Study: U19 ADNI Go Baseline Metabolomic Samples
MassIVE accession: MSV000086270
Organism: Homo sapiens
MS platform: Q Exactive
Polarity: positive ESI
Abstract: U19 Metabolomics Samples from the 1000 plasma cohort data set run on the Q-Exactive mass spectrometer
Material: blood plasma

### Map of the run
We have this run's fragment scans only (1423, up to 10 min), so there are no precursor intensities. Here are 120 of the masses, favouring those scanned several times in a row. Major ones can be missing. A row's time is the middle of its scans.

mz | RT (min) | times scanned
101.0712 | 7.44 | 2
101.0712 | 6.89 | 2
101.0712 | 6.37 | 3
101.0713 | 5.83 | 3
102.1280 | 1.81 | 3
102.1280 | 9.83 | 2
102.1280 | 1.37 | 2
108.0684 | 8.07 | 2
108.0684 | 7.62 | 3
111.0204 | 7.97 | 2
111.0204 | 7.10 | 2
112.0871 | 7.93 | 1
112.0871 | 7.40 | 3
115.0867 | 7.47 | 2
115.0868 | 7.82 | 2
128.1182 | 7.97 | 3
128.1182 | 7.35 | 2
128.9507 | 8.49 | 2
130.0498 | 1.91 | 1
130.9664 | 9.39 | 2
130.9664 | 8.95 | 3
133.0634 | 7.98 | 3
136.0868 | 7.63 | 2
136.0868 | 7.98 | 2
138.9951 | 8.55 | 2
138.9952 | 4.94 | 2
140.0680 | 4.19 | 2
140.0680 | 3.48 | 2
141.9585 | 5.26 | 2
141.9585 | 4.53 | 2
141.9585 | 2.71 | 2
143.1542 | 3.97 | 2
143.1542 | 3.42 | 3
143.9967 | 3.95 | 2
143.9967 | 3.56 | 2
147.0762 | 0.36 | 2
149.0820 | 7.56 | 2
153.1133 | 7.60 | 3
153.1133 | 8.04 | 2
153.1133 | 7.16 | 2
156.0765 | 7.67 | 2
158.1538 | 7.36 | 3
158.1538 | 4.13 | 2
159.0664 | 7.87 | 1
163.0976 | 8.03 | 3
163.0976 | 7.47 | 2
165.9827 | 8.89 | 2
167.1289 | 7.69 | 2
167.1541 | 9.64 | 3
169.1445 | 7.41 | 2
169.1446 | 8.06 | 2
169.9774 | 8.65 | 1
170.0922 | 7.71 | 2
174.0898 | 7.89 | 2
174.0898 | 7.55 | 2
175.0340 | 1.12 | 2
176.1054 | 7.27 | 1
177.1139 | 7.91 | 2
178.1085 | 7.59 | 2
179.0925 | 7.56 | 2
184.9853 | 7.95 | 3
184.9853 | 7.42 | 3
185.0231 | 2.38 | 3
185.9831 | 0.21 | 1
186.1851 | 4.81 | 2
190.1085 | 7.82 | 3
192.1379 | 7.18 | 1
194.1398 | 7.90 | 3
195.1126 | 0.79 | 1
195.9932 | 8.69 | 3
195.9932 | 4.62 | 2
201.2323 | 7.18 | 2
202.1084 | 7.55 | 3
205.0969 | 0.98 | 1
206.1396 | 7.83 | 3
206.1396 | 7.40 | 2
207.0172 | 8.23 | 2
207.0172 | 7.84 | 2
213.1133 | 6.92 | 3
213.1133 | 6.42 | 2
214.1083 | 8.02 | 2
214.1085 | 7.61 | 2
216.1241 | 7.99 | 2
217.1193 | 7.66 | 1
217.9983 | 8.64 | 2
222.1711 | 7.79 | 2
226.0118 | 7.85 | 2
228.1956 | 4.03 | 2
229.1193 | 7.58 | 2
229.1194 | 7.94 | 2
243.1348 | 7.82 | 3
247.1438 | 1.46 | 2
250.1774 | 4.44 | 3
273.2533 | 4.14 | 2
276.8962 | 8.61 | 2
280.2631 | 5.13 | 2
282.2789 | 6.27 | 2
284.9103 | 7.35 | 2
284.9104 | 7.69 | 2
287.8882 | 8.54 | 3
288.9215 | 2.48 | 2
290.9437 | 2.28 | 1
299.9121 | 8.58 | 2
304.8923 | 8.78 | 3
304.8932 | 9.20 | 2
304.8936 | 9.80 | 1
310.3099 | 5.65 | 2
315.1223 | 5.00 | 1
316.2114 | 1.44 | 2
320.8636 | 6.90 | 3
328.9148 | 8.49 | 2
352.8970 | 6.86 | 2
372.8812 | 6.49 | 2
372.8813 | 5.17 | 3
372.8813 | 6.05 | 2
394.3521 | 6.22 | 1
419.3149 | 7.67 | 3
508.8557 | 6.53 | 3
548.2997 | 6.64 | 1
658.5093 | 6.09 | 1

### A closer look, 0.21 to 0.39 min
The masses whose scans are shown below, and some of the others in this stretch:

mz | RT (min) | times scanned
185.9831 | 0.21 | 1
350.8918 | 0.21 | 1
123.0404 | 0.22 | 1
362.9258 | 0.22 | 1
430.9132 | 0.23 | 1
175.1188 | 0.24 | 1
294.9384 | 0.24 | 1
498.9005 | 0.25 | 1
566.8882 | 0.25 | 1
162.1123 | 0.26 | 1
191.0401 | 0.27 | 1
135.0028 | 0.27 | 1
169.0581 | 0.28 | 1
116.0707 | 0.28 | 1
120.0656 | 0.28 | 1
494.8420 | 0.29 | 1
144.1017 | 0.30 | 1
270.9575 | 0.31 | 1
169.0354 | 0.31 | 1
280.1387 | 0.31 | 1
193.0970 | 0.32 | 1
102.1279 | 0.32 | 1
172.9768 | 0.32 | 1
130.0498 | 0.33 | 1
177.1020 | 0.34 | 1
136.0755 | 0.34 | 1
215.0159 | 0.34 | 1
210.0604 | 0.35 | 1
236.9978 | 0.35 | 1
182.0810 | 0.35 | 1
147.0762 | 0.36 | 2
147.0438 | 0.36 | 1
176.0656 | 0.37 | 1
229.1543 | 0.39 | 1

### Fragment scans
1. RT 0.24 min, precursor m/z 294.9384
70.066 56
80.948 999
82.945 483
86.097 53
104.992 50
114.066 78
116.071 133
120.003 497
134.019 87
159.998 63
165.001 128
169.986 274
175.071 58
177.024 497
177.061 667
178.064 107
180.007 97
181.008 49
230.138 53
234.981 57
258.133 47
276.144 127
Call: Likely salt cluster ion. This scan alone may not settle the call.

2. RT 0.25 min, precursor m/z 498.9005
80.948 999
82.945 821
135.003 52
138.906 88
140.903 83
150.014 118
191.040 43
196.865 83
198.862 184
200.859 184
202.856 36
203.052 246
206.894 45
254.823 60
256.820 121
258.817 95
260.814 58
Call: Likely salt cluster ion.

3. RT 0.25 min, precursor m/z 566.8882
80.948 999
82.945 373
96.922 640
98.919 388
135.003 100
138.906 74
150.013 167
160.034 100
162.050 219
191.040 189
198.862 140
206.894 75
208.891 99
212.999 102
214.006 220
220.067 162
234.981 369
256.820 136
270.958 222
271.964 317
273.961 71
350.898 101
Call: Likely salt cluster ion.

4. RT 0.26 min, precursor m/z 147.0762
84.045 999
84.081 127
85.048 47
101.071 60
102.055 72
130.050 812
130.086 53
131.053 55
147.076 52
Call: C5H10N2O3, seen as [M+H]+. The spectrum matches Glutamine, N=C(O)CCC(N)C(=O)O (MSI level 2). (Organic acids and derivatives / Carboxylic acids and derivatives).
Peaks: 147.076 = C5H11N2O3+ precursor; 130.050 = C5H8NO3+; 102.055 = C4H8NO2+; 101.071 = C4H9N2O+; 84.045 = C4H6NO+

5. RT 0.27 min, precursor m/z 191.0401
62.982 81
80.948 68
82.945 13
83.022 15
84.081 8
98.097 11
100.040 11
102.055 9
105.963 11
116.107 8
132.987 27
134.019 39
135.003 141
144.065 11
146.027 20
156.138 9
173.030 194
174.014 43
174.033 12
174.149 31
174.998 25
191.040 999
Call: Mass differences fit NH3 to 174.014, H2O to 173.030.

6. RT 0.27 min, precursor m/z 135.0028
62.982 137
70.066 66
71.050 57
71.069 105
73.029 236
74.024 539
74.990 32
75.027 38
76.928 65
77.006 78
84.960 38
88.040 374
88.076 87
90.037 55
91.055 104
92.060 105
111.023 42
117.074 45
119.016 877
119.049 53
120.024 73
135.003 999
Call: Unknown.

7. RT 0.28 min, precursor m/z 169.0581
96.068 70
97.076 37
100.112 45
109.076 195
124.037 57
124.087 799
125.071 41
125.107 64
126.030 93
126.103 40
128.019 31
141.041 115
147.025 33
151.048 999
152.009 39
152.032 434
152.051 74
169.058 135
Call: Comes out with scan 4, and together they fit one molecule, C5H10N2O3, as [M+H]+ there and [M+Na]+ here. Glutamine, NC(=O)CCC(N)C(=O)O; C5H10N2O3, [M+Na]+. No standard was run. Class: Carboxylic acids and derivatives.
Peaks: 169.058 = C5H10N2NaO3+ precursor; 152.032 = C5H7NNaO3+; 151.048 = C5H8N2NaO2+; 124.037 = C4H7NNaO2+
Candidates for C5H10N2O3 [M+Na]+, with the chance of each: Glutamine, NC(=O)CCC(N)C(=O)O, p=0.93; something else, p=0.07

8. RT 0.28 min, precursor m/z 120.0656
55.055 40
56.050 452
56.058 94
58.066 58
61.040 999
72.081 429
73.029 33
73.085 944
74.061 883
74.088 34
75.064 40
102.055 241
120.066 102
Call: Tentatively threonine, CC(O)C(N)C(=O)O (C4H9NO3, [M+H]+).

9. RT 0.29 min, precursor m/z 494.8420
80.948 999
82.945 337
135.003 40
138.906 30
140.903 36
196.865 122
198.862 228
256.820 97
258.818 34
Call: Likely inorganic or metal-containing ion.

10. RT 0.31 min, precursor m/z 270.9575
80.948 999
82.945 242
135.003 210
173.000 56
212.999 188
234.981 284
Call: Likely inorganic or metal-containing ion. This scan alone may not settle the call.

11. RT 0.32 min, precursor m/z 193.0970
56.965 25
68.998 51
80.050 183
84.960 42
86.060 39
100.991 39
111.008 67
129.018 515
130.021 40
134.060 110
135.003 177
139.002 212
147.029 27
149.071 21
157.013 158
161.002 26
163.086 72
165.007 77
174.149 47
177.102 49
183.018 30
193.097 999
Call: Composition C10H13N2O2+; not identified further. This scan alone may not settle the call.

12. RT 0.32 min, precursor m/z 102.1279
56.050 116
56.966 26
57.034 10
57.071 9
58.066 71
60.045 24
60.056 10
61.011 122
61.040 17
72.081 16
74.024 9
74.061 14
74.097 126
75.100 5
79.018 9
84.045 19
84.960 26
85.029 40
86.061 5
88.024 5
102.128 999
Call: Tentatively Triethylamine, CCN(CC)CC (C6H15N, [M+H]+).

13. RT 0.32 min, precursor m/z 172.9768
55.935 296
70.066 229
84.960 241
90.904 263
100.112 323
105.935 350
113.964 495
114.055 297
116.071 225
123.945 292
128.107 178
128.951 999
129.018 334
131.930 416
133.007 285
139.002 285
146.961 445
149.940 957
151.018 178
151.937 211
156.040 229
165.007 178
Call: Likely inorganic or metal-containing ion.

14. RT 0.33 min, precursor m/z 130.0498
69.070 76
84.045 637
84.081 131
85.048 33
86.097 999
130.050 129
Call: Elutes with scan 4, and together they fit one molecule, C5H10N2O3, as [M+H]+ there and [M+H-NH3]+ here. So this ion is probably C5H8NO3+.

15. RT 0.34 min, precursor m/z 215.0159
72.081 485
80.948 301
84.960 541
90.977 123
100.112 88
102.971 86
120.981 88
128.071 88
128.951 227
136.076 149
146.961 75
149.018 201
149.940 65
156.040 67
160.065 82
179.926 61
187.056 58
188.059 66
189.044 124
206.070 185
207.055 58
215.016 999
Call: Tentative composition C6H8NaO7+. This scan alone may not settle the call. Much of the strong signal is not assigned to this ion.

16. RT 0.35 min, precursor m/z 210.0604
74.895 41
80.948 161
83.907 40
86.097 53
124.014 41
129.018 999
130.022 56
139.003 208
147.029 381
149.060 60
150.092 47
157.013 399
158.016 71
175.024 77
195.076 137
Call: Likely Citric acid, O=C(O)CC(O)(CC(=O)O)C(=O)O (C6H8O7, [M+NH4]+). Class: Carboxylic acids and derivatives.
Peaks: 175.024 = C6H7O6+; 157.013 = C6H5O5+; 147.029 = C5H7O5+; 129.018 = C5H5O4+
Candidates for C6H8O7 [M+NH4]+, with the chance of each: Citric acid, O=C(O)CC(O)(CC(=O)O)C(=O)O, p=0.90; something else, p=0.10

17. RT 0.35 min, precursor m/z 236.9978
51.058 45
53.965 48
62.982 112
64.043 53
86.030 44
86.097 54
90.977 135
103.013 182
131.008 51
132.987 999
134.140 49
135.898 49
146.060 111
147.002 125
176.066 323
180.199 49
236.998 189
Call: Comes out with scan 16, and the two masses fit one molecule, C6H8O7, as [M+NH4]+ there and [M+2Na-H]+ here. Going by this scan only: Likely inorganic or metal-containing ion. This scan alone may not settle the call.

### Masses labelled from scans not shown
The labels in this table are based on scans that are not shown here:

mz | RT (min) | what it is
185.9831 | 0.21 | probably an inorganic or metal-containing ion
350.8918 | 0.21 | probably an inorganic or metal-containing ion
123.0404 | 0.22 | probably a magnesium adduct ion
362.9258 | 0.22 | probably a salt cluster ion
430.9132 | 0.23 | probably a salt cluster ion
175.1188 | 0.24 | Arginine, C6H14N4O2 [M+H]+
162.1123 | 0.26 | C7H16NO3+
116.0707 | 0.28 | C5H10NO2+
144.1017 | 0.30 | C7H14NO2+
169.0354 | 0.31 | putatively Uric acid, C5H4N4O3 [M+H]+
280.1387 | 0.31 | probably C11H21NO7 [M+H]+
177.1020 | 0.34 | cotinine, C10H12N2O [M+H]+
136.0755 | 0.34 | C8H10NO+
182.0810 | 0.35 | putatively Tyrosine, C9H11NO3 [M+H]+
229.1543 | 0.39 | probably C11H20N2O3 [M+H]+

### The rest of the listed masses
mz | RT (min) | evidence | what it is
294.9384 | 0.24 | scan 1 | probably a salt cluster ion
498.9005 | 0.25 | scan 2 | probably a salt cluster ion
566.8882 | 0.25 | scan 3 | probably a salt cluster ion
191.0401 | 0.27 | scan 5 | no label
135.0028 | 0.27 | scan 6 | no label
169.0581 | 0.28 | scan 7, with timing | probably [M+Na]+ of the molecule that gives 147.0762 (putatively Glutamine)
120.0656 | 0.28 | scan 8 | tentatively threonine, C4H9NO3 [M+H]+
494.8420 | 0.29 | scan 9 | probably an inorganic or metal-containing ion
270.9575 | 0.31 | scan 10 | probably an inorganic or metal-containing ion
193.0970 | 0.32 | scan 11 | probably C10H13N2O2+
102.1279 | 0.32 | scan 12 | tentatively Triethylamine, C6H15N [M+H]+, usually a lab contaminant
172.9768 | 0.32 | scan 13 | probably an inorganic or metal-containing ion
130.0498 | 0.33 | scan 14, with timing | probably [M+H-NH3]+ of the molecule that gives 147.0762 (putatively Glutamine)
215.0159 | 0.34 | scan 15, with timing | probably [M+Na]+ of the molecule that gives 210.0604 (likely Citric acid)
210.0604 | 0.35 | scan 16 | likely Citric acid, C6H8O7 [M+NH4]+
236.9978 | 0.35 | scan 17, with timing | probably [M+2Na-H]+ of the molecule that gives 210.0604 (likely Citric acid)
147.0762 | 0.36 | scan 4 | putatively Glutamine, C5H10N2O3 [M+H]+
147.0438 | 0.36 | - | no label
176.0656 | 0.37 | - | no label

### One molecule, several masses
- At 0.35 min, 3 masses probably come from one molecule, likely Citric acid (C6H8O7): 210.0604 [M+NH4]+, 215.0159 [M+Na]+ and 236.9978 [M+2Na-H]+.
- At 0.36 min, 3 masses probably come from one molecule, putatively Glutamine (C5H10N2O3): 147.0762 [M+H]+, 169.0581 [M+Na]+ and 130.0498 [M+H-NH3]+.